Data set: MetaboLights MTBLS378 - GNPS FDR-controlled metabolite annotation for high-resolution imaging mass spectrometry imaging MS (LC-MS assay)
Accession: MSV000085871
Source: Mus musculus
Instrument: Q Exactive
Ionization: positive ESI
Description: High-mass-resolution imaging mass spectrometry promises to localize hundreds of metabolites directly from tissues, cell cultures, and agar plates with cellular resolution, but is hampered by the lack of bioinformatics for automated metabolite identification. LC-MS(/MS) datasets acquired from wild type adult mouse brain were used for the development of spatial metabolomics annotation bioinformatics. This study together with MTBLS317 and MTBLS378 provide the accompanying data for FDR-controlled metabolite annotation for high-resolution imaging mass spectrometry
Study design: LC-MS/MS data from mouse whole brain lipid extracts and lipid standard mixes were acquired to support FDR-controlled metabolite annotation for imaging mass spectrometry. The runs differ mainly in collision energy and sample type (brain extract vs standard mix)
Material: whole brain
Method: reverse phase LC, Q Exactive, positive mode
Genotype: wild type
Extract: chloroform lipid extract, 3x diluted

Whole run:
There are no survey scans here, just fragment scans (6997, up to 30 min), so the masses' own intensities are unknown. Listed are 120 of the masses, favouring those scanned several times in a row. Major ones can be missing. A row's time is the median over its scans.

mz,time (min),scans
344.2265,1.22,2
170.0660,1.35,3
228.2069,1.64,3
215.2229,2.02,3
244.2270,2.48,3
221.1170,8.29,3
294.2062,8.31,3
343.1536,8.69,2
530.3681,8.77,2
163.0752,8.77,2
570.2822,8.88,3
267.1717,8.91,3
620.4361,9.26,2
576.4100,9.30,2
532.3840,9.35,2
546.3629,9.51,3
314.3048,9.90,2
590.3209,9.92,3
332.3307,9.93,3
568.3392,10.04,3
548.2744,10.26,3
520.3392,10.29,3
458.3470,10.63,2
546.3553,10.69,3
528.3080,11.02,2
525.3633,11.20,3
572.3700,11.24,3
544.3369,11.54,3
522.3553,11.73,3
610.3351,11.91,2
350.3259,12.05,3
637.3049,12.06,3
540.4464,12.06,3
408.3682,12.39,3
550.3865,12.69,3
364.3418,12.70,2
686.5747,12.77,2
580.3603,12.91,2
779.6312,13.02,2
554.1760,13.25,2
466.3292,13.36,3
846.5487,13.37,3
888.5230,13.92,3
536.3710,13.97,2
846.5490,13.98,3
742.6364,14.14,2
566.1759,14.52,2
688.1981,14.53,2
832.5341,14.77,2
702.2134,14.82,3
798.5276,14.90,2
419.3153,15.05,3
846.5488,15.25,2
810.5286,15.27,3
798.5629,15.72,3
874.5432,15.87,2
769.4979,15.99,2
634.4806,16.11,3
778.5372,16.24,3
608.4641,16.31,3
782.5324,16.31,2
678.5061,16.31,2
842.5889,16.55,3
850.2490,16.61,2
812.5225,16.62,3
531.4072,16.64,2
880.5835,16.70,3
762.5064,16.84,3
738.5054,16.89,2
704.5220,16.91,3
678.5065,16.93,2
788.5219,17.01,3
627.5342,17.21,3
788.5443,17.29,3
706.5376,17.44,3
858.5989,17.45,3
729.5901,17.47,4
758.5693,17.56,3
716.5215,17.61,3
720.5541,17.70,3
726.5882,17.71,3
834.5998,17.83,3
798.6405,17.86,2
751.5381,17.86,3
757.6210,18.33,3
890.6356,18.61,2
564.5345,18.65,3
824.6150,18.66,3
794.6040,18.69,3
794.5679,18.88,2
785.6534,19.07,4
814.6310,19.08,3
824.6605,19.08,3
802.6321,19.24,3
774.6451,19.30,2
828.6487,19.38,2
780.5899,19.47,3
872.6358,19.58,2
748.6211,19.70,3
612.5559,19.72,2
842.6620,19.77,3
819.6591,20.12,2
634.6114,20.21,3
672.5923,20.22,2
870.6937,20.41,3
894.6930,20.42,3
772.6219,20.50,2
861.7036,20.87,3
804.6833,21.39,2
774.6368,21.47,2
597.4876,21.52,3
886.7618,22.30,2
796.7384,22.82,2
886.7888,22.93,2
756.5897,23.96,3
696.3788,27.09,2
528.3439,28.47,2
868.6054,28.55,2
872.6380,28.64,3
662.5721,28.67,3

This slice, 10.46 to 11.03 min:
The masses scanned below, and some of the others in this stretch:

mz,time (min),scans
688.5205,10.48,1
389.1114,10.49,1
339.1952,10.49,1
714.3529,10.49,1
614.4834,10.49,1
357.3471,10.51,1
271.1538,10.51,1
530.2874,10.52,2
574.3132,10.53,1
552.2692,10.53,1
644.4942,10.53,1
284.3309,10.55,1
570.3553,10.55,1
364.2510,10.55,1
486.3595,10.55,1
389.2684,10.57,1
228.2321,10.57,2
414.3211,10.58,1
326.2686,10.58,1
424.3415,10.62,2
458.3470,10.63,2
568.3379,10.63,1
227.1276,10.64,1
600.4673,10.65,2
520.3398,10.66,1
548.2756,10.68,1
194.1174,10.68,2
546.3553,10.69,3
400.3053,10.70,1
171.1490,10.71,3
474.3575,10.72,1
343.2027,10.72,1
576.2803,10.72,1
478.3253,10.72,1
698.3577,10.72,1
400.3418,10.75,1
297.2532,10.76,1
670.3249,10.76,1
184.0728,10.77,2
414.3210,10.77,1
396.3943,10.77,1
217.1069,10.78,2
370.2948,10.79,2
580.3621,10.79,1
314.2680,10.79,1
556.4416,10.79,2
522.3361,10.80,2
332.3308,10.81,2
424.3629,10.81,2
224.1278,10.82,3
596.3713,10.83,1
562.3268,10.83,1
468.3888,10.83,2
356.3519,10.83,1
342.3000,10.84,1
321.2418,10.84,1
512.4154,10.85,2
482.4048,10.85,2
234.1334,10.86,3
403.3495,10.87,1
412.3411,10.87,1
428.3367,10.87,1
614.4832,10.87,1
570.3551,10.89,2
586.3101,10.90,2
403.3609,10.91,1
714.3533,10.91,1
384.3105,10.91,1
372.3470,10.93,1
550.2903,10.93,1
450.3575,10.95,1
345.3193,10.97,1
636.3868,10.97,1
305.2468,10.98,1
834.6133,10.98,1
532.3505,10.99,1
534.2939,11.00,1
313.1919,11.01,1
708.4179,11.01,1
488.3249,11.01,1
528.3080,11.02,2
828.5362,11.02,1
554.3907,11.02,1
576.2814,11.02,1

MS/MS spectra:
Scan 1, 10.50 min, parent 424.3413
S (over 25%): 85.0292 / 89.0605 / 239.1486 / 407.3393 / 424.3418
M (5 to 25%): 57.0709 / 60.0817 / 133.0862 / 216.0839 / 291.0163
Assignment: Fragments with one fitting formula: 133.0862 C6H13O3+, 89.0605 C4H9O2+, 85.0292 C4H5O2+, 60.0817 C3H10N+.

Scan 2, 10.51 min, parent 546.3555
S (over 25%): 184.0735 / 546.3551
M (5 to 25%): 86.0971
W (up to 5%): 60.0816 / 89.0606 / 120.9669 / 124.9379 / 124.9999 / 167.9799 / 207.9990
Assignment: Ion formula C28H53NO7P+; adduct and structure open. Confidence 0.99. Likely class: Glycerophospholipids.
Fragment ions: m/z 86.0971 C5H12N+; m/z 124.9999 C2H6O4P+; m/z 546.3551 C28H53NO7P+ precursor

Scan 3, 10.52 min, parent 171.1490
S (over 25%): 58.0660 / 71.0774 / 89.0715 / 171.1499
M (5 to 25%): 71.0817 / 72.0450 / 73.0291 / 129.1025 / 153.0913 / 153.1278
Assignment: Likely formula C9H18N2O ([M+H]+, ion C9H19N2O+). This scan alone may not settle the call. Confidence 0.91.
Ranked candidates for C9H18N2O [M+H]+: 1-Cyclohexyl-3-ethylurea, CCNC(=O)NC1CCCCC1 0.21; 2-amino-N-cyclohexylpropanamide, CC(N)C(=O)NC1CCCCC1 0.06; other 0.73
Fragment ions: m/z 58.0660 C3H8N+ (C6H11NO lost); m/z 72.0450 C3H6NO+ (C6H13N lost); m/z 89.0715 C3H9N2O+ (C6H10 lost); m/z 129.1025 C6H13N2O+ (C3H6 lost); m/z 171.1499 C9H19N2O+ precursor

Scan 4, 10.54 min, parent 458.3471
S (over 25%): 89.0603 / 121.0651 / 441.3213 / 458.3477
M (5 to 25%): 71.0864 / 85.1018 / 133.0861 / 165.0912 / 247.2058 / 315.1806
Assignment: [M+NH4]+ of C25H44O6; a weak lead is CCCCCCC(C)(C)c1ccc(OCCOCCOCCOCCOCCO)cc1 or something close to it. Confidence 0.52. Likely class: Benzene and substituted derivatives.
Ranked candidates for C25H44O6 [M+NH4]+: CCCCCCC(C)(C)c1ccc(OCCOCCOCCOCCOCCO)cc1 0.40; CCCCCCCCCc1ccc(OCCOCCOCCOCCOCCO)cc1 0.12; CCC(C)CCC(CC)c1ccc(OCCOCCOCCOCCOCCO)cc1 0.03; other 0.45
Fragment ions: m/z 71.0864 C5H11+; m/z 85.1018 C6H13+; m/z 121.0651 C8H9O+; m/z 165.0912 C10H13O2+; m/z 247.2058 C17H27O+; m/z 315.1806 C16H27O6+ (C9H21N lost); m/z 441.3213 C25H45O6+ (NH3 lost); m/z 458.3477 C25H48NO6+ precursor

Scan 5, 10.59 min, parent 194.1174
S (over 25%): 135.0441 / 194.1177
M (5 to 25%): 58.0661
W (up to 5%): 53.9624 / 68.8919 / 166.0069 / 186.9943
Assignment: Likely formula C11H15NO2 ([M+H]+, ion C11H16NO2+). Confidence 0.93.
Ranked candidates for C11H15NO2 [M+H]+: 1,3-Benzodioxolylbutanamine, CCC(N)Cc1ccc2c(c1)OCO2 0.11; CNC(C)Cc1cccc(C(=O)O)c1 (in silico) 0.05; other 0.84
Fragment ions: m/z 58.0661 C3H8N+ (C8H8O2 lost); m/z 135.0441 C8H7O2+ (C3H9N lost); m/z 194.1177 C11H16NO2+ precursor

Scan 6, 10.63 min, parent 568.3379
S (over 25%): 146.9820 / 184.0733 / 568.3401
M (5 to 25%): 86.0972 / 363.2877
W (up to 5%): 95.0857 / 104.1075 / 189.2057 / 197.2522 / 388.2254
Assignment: Best ion formula, uncertain: C28H52NNaO7P+. Confidence 0.74. Likely class: Glycerophospholipids.
Fragment ions: m/z 86.0972 C5H12N+; m/z 95.0857 C7H11+; m/z 104.1075 C5H14NO+; m/z 146.9820 C2H5NaO4P+; m/z 363.2877 C21H40NaO3+; m/z 568.3401 C28H52NNaO7P+ precursor

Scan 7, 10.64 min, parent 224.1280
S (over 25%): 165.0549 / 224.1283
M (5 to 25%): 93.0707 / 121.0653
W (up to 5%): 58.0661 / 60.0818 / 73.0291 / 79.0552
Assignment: Ion formula C12H18NO3+; adduct and structure open. Confidence 1.00.
Fragment ions: m/z 58.0661 C3H8N+ (C9H10O3 lost); m/z 60.0818 C3H10N+ (C9H8O3 lost); m/z 73.0291 C3H5O2+ (C9H13NO lost); m/z 79.0552 C6H7+ (C6H11NO3 lost); m/z 93.0707 C7H9+ (C5H9NO3 lost); m/z 121.0653 C8H9O+ (C4H9NO2 lost); m/z 165.0549 C9H9O3+ (C3H9N lost); m/z 224.1283 C12H18NO3+ precursor

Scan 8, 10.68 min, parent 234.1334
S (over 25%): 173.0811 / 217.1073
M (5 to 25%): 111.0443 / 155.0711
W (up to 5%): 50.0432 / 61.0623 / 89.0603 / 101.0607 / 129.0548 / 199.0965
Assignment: Ion formula C10H20NO5+; adduct and structure open. Confidence 1.00.
Fragment ions: m/z 111.0443 C6H7O2+; m/z 155.0711 C8H11O3+; m/z 173.0811 C8H13O4+ (C2H7NO lost); m/z 217.1073 C10H17O5+ (NH3 lost)

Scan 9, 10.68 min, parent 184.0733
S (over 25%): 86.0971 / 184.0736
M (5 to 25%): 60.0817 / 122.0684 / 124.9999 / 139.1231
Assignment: Ion formula C5H15NO4P+; adduct and structure open. Confidence 1.00. Likely class: Organic phosphoric acids and derivatives. Possibly formed in the source.
Fragment ions: m/z 60.0817 C3H10N+ (C2H5O4P lost); m/z 86.0971 C5H12N+ (H3PO4 lost); m/z 124.9999 C2H6O4P+ (C3H9N lost)

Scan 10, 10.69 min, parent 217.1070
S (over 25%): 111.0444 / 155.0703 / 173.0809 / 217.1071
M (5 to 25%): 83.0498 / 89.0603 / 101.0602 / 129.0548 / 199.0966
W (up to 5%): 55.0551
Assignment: Ion formula C10H17O5+; adduct and structure open. Confidence 0.99.
Fragment ions: m/z 55.0551 C4H7+ (C6H10O5 lost); m/z 83.0498 C5H7O+ (C5H10O4 lost); m/z 89.0603 C4H9O2+ (C6H8O3 lost); m/z 101.0602 C5H9O2+ (C5H8O3 lost); m/z 111.0444 C6H7O2+ (C4H10O3 lost); m/z 129.0548 C6H9O3+ (C4H8O2 lost); m/z 155.0703 C8H11O3+ (C2H6O2 lost); m/z 173.0809 C8H13O4+ (C2H4O lost); m/z 199.0966 C10H15O4+ (H2O lost); m/z 217.1071 C10H17O5+ precursor

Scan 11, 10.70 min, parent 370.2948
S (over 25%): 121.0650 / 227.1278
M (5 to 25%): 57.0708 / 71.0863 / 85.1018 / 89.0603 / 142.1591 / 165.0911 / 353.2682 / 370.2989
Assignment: Ion formula C21H40NO4+; adduct and structure open. Confidence 1.00.
Fragment ions: m/z 57.0708 C4H9+; m/z 71.0863 C5H11+; m/z 85.1018 C6H13+; m/z 121.0650 C8H9O+; m/z 165.0911 C10H13O2+; m/z 227.1278 C12H19O4+ (C9H21N lost); m/z 370.2989 C21H40NO4+ precursor

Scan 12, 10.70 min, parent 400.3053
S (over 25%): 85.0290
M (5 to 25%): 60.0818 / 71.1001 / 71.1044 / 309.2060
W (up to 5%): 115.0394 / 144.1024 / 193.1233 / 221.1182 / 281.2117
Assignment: Fragments are those of a acylcarnitine. Mass fits CAR 15:1;O, C22H41NO5, as [M+H]+.
Fragment ions: m/z 60.0818 C3H10N+; m/z 85.0290 C4H5O2+; m/z 115.0394 C5H7O3+

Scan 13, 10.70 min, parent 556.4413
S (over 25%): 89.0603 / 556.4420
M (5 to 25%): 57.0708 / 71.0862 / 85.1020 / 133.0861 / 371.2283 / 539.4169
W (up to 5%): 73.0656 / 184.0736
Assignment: [M+NH4]+ of C28H58O9; probably Octaethylene glycol monododecyl ether, CCCCCCCCCCCCOCCOCCOCCOCCOCCOCCOCCOCCO or a near isomer. Confidence 0.72. Likely class: Organooxygen compounds.
Fragment ions: m/z 57.0708 C4H9+; m/z 71.0862 C5H11+; m/z 85.1020 C6H13+; m/z 89.0603 C4H9O2+; m/z 133.0861 C6H13O3+; m/z 371.2283 C16H35O9+ (C12H27N lost); m/z 539.4169 C28H59O9+ (NH3 lost); m/z 556.4420 C28H62NO9+ precursor

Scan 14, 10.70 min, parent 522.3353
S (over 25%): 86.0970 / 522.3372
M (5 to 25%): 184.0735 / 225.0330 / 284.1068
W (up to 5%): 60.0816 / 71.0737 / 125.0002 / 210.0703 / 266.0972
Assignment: Fragments with one fitting formula: 86.0970 C5H12N+, 60.0816 C3H10N+. Ranked ion formulas (unconfirmed): C28H48N3O4S+ 0.36.

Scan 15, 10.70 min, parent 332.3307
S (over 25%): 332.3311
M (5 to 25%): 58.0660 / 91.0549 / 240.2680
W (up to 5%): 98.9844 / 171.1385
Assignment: Benzyl-dimethyl-tetradecylammonium, CCCCCCCCCCCCCC[N+](C)(C)Cc1ccccc1 or a close isomer (C23H42N, [M]+). Confidence 0.96.
Fragment ions: m/z 58.0660 C3H8N+; m/z 91.0549 C7H7+; m/z 332.3311 C23H42N+ precursor

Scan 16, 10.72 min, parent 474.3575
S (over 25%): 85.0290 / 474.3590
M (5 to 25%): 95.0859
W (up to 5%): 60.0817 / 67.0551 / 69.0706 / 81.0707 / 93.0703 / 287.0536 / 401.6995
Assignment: Ion formula C29H48NO4+; adduct and structure open. Confidence 1.00. Likely class: Fatty Acyls.
Fragment ions: m/z 60.0817 C3H10N+; m/z 67.0551 C5H7+; m/z 69.0706 C5H9+; m/z 81.0707 C6H9+; m/z 85.0290 C4H5O2+; m/z 93.0703 C7H9+; m/z 95.0859 C7H11+; m/z 474.3590 C29H48NO4+ precursor

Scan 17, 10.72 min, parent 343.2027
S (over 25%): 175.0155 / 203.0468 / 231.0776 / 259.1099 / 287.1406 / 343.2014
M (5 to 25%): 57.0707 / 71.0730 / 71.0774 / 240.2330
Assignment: Losses from the precursor: C4H8 to 287.1406. Fragments with one fitting formula: 57.0707 C4H9+.

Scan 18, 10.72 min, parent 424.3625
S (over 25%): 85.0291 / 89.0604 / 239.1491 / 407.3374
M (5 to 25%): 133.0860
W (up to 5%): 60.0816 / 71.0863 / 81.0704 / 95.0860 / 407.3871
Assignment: [M+NH4]+ of C22H46O6; probably Laureth-5, CCCCCCCCCCCCOCCOCCOCCOCCOCCO or a near isomer. Confidence 0.88. Likely class: Organooxygen compounds.
Ranked candidates for C22H46O6 [M+NH4]+: Laureth-5, CCCCCCCCCCCCOCCOCCOCCOCCOCCO 0.36; other 0.64
Fragment ions: m/z 71.0863 C5H11+; m/z 85.0291 C4H5O2+; m/z 95.0860 C7H11+; m/z 239.1491 C10H23O6+ (C12H27N lost); m/z 407.3374 C22H47O6+ (NH3 lost)

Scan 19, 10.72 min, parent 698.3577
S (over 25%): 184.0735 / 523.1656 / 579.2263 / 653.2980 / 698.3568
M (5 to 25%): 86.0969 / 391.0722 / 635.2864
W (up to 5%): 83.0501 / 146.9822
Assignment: Fragments with one fitting formula: 86.0969 C5H12N+, 83.0501 C5H7O+.

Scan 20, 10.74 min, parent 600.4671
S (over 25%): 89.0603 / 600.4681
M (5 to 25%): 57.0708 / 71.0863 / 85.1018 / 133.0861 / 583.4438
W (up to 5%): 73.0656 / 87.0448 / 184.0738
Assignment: Polidocanol, C30H62O10, [M+NH4]+, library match (level 2). SMILES CCCCCCCCCCCCOCCOCCOCCOCCOCCOCCOCCOCCOCCO Branching and double-bond position are not determined by this spectrum. Class: Organic oxygen compounds / Organooxygen compounds.
Fragment ions: m/z 57.0708 C4H9+; m/z 71.0863 C5H11+; m/z 73.0656 C4H9O+; m/z 85.1018 C6H13+; m/z 89.0603 C4H9O2+; m/z 133.0861 C6H13O3+; m/z 600.4681 C30H66NO10+ precursor

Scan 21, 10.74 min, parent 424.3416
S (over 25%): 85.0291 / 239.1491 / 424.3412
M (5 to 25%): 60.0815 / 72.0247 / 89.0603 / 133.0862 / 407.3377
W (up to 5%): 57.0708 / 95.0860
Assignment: Fragments with one fitting formula: 133.0862 C6H13O3+, 89.0603 C4H9O2+, 85.0291 C4H5O2+, 60.0815 C3H10N+.

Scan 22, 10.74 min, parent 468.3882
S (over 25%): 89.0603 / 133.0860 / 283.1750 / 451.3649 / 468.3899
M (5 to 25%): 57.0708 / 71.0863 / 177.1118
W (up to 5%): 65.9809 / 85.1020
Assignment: [M+NH4]+ of C24H50O7; a weak lead is Hexaethylene glycol monododecyl ether, CCCCCCCCCCCCOCCOCCOCCOCCOCCOCCO or something close to it. Confidence 0.52. Likely class: Organooxygen compounds.
Ranked candidates for C24H50O7 [M+NH4]+: Hexaethylene glycol monododecyl ether, CCCCCCCCCCCCOCCOCCOCCOCCOCCOCCO 0.38; other 0.62
Fragment ions: m/z 57.0708 C4H9+; m/z 71.0863 C5H11+; m/z 85.1020 C6H13+; m/z 451.3649 C24H51O7+ (NH3 lost); m/z 468.3899 C24H54NO7+ precursor

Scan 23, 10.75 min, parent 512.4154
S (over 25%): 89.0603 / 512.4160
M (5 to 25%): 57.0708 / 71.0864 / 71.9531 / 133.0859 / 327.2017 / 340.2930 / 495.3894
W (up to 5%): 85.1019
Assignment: Likely formula C26H54O8 ([M+NH4]+, ion C26H58NO8+). Confidence 0.88. Likely class: Organooxygen compounds.
Fragment ions: m/z 57.0708 C4H9+; m/z 71.0864 C5H11+; m/z 85.1019 C6H13+; m/z 89.0603 C4H9O2+; m/z 133.0859 C6H13O3+; m/z 327.2017 C14H31O8+ (C12H27N lost); m/z 495.3894 C26H55O8+ (NH3 lost); m/z 512.4160 C26H58NO8+ precursor

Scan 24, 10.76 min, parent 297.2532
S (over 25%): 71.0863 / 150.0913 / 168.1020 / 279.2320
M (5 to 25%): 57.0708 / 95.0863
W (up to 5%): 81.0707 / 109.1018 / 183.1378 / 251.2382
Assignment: Ranked ion formulas (unconfirmed): C17H33N2O2+ 0.78. Under C17H33N2O2+: peaks explained: 183.1378 C11H19O2+, 168.1020 C9H14NO2+, 150.0913 C9H12NO+, 109.1018 C8H13+, 95.0863 C7H11+, 81.0707 C6H9+, 71.0863 C5H11+, 57.0708 C4H9+.

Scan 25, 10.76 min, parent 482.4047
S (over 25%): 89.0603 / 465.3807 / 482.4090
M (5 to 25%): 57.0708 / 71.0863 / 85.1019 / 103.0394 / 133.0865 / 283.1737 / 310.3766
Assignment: Best ion formula, uncertain: C25H56NO7+. This spectrum alone may not be enough to confirm it. Confidence 0.74.
Fragment ions: m/z 57.0708 C4H9+; m/z 71.0863 C5H11+; m/z 85.1019 C6H13+; m/z 103.0394 C4H7O3+; m/z 465.3807 C25H53O7+ (NH3 lost); m/z 482.4090 C25H56NO7+ precursor

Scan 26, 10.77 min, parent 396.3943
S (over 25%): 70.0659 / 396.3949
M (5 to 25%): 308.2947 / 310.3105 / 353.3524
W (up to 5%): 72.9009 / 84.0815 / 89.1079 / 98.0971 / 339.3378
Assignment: Ion formula C24H50N3O+; adduct and structure open. Confidence 0.98.
Fragment ions: m/z 70.0659 C4H8N+; m/z 98.0971 C6H12N+; m/z 308.2947 C20H38NO+ (C4H12N2 lost); m/z 310.3105 C20H40NO+ (C4H10N2 lost); m/z 396.3949 C24H50N3O+ precursor

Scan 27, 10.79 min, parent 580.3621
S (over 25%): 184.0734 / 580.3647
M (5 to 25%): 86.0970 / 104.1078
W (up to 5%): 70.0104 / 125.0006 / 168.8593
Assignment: Likely formula C28H54NO9P ([M+H]+, ion C28H55NO9P+). Confidence 0.93. Likely class: Glycerophospholipids.
Fragment ions: m/z 86.0970 C5H12N+; m/z 104.1078 C5H14NO+; m/z 580.3647 C28H55NO9P+ precursor

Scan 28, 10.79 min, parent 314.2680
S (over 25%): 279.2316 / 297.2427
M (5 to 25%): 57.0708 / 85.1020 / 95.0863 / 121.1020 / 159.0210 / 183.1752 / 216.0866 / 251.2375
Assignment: Likely formula C18H32O3 ([M+NH4]+, ion C18H36NO3+). Confidence 0.86.
Fragment ions: m/z 57.0708 C4H9+; m/z 85.1020 C6H13+; m/z 95.0863 C7H11+; m/z 121.1020 C9H13+; m/z 183.1752 C12H23O+ (C6H13NO2 lost); m/z 251.2375 C17H31O+ (CH5NO2 lost); m/z 297.2427 C18H33O3+ (NH3 lost)

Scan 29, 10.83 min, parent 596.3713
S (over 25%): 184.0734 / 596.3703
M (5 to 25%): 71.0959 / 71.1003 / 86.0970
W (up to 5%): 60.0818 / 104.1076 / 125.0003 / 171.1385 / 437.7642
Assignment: Level 3: LPC 24:6 | C32H54NO7P | [M+H]+. The chain is known only by its carbons and double bonds.
Fragment ions: m/z 86.0970 C5H12N+; m/z 104.1076 C5H14NO+; m/z 596.3703 C32H55NO7P+ precursor

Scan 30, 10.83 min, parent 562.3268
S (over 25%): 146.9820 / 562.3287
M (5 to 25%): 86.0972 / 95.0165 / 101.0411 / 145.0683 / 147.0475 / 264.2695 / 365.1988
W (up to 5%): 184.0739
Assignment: Fragments with one fitting formula: 86.0972 C5H12N+.

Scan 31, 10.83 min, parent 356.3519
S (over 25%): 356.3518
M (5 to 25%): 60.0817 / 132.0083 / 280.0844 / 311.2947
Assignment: Ion formula C22H46NO2+; adduct and structure open. Confidence 0.98.
Fragment ions: m/z 60.0817 C3H10N+; m/z 311.2947 C20H39O2+ (C2H7N lost); m/z 356.3518 C22H46NO2+ precursor

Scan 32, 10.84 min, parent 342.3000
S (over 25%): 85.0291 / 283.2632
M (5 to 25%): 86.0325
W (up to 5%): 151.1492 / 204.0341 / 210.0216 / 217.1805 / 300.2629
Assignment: Ion formula C20H40NO3+; adduct and structure open. Confidence 0.94.
Fragment ions: m/z 85.0291 C4H5O2+; m/z 283.2632 C18H35O2+ (C2H5NO lost)

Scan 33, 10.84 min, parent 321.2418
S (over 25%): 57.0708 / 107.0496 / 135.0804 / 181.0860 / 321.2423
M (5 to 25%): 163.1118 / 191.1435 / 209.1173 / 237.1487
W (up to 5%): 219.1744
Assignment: Ion formula C20H33O3+; adduct and structure open. Confidence 0.99. Likely class: Benzene and substituted derivatives.
Fragment ions: m/z 57.0708 C4H9+; m/z 107.0496 C7H7O+; m/z 135.0804 C9H11O+ (C11H22O2 lost); m/z 163.1118 C11H15O+ (C9H18O2 lost); m/z 181.0860 C10H13O3+ (C10H20 lost); m/z 191.1435 C13H19O+ (C7H14O2 lost); m/z 209.1173 C12H17O3+ (C8H16 lost); m/z 219.1744 C15H23O+ (C5H10O2 lost); m/z 237.1487 C14H21O3+ (C6H12 lost); m/z 321.2423 C20H33O3+ precursor

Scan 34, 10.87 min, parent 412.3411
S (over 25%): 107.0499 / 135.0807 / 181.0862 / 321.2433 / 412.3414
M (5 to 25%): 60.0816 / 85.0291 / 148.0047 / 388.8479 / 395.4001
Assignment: Fragments with one fitting formula: 135.0807 C9H11O+, 107.0499 C7H7O+, 85.0291 C4H5O2+, 60.0816 C3H10N+. Ranked ion formulas (unconfirmed): C24H46NO4+ 0.29.

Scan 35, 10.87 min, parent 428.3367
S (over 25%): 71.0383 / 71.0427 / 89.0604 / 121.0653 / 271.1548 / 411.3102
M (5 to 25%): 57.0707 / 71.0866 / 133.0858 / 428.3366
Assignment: Likely formula C24H42O5 ([M+NH4]+, ion C24H46NO5+).

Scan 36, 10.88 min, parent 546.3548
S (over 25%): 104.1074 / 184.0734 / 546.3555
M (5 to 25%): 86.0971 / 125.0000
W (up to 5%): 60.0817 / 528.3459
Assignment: [M+H]+ of LPC 20:3, C28H52NO7P (rule-based lipid annotation).
Fragment ions: m/z 60.0817 C3H10N+; m/z 86.0971 C5H12N+; m/z 104.1074 C5H14NO+; m/z 125.0000 C2H6O4P+; m/z 546.3555 C28H53NO7P+ precursor

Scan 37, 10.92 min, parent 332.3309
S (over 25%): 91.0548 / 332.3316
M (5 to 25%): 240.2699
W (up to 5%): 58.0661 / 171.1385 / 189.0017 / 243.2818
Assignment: Benzyl-dimethyl-tetradecylammonium, CCCCCCCCCCCCCC[N+](C)(C)Cc1ccccc1 or a close isomer (C23H42N, [M]+). Confidence 0.95. Likely class: Benzene and substituted derivatives.
Fragment ions: m/z 58.0661 C3H8N+; m/z 91.0548 C7H7+; m/z 240.2699 C16H34N+ (C7H8 lost); m/z 332.3316 C23H42N+ precursor

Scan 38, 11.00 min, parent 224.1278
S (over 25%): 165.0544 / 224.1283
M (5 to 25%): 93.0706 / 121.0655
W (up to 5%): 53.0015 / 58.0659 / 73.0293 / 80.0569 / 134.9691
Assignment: Ion formula C12H18NO3+; adduct and structure open. This scan alone may not settle the call. Confidence 0.98.
Ranked candidates for C12H18NO3 [M]+: tyrosine betaine, C[N+](C)(C)C(Cc1ccc(O)cc1)C(=O)O 0.09; C[N+](C)(C)CC(OC(=O)O)c1ccccc1 (in silico) 0.04; other 0.87
Fragment ions: m/z 53.0015 C3HO+ (C9H17NO2 lost); m/z 58.0659 C3H8N+ (C9H10O3 lost); m/z 73.0293 C3H5O2+ (C9H13NO lost); m/z 93.0706 C7H9+ (C5H9NO3 lost); m/z 121.0655 C8H9O+ (C4H9NO2 lost); m/z 165.0544 C9H9O3+ (C3H9N lost); m/z 224.1283 C12H18NO3+ precursor

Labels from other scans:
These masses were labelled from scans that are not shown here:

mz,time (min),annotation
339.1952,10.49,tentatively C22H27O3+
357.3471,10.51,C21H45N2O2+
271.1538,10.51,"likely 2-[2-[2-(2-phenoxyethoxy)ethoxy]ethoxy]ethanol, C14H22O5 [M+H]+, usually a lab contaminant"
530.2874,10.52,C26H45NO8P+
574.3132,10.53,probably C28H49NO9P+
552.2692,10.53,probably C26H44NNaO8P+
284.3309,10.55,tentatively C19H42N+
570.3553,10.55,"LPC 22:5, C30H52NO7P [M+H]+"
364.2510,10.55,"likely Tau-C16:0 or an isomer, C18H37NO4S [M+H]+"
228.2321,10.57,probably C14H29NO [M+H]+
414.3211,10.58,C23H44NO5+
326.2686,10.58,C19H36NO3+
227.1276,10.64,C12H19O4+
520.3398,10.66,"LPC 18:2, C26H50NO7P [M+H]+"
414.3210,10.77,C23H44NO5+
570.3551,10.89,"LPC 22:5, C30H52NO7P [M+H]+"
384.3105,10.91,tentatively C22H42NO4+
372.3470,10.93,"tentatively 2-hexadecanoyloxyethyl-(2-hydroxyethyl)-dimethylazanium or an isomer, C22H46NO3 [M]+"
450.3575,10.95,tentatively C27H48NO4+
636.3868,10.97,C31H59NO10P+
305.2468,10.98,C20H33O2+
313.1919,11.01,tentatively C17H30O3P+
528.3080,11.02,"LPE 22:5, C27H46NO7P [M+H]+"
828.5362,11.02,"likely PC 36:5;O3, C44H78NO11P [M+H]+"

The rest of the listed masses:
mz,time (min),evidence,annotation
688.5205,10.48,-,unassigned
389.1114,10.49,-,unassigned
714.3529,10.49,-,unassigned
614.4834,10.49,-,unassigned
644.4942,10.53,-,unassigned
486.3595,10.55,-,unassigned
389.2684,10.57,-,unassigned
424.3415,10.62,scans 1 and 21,unassigned
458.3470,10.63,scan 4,"tentatively CCCCCCC(C)(C)c1ccc(OCCOCCOCCOCCOCCO)cc1 or an isomer, C25H44O6 [M+NH4]+, usually a lab contaminant"
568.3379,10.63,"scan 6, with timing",probably [M+Na]+ of the molecule that gives 546.3553 (LPC 20:3)
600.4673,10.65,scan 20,"putatively Polidocanol or an isomer, C30H62O10 [M+NH4]+, usually a lab contaminant"
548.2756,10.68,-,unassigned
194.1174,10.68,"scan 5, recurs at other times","probably C11H15NO2 [M+H]+ (perhaps background, or a peak's tail)"
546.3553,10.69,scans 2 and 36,"LPC 20:3, C28H52NO7P [M+H]+"
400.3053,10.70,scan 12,"CAR 15:1;O, C22H41NO5 [M+H]+"
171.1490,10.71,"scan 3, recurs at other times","probably C9H18N2O [M+H]+ (perhaps background, or a peak's tail)"
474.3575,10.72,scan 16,C29H48NO4+
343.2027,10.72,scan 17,unassigned
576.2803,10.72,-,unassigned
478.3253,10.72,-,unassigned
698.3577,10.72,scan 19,unassigned
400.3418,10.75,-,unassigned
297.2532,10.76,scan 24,unassigned
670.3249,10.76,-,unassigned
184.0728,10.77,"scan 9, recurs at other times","C5H15NO4P+ (perhaps background, or a peak's tail)"
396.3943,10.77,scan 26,C24H50N3O+
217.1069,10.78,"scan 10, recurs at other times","C10H17O5+ (perhaps background, or a peak's tail)"
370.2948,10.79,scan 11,C21H40NO4+
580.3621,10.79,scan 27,probably C28H54NO9P [M+H]+
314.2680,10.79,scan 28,probably C18H32O3 [M+NH4]+
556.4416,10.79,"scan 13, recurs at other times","likely Octaethylene glycol monododecyl ether or an isomer, C28H58O9 [M+NH4]+, usually a lab contaminant (perhaps background, or a peak's tail)"
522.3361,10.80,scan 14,unassigned
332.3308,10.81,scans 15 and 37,"Benzyl-dimethyl-tetradecylammonium or an isomer, C23H42N [M]+, usually a lab contaminant"
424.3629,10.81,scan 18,"likely Laureth-5 or an isomer, C22H46O6 [M+NH4]+, usually a lab contaminant"
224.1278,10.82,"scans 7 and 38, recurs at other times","C12H18NO3+ (perhaps background, or a peak's tail)"
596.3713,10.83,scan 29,"LPC 24:6, C32H54NO7P [M+H]+"
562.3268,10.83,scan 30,unassigned
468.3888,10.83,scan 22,"tentatively Hexaethylene glycol monododecyl ether or an isomer, C24H50O7 [M+NH4]+, usually a lab contaminant"
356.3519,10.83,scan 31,C22H46NO2+
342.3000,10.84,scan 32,C20H40NO3+
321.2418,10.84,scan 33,C20H33O3+
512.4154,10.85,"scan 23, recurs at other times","probably C26H54O8 [M+NH4]+ (perhaps background, or a peak's tail)"
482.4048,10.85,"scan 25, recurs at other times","tentatively C25H56NO7+ (perhaps background, or a peak's tail)"
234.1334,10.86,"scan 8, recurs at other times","C10H20NO5+ (perhaps background, or a peak's tail)"
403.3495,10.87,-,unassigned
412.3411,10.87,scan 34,unassigned
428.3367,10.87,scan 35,probably C24H42O5 [M+NH4]+
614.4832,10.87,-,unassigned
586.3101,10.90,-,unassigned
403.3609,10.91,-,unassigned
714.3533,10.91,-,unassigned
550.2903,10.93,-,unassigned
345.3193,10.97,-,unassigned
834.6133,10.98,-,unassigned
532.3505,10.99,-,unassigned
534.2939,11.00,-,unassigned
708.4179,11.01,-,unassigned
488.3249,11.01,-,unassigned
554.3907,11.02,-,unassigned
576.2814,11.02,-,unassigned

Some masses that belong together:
- At 10.69 min, 2 masses probably come from one molecule, LPC 20:3 (C28H52NO7P): 546.3553 [M+H]+ and 568.3379 [M+Na]+.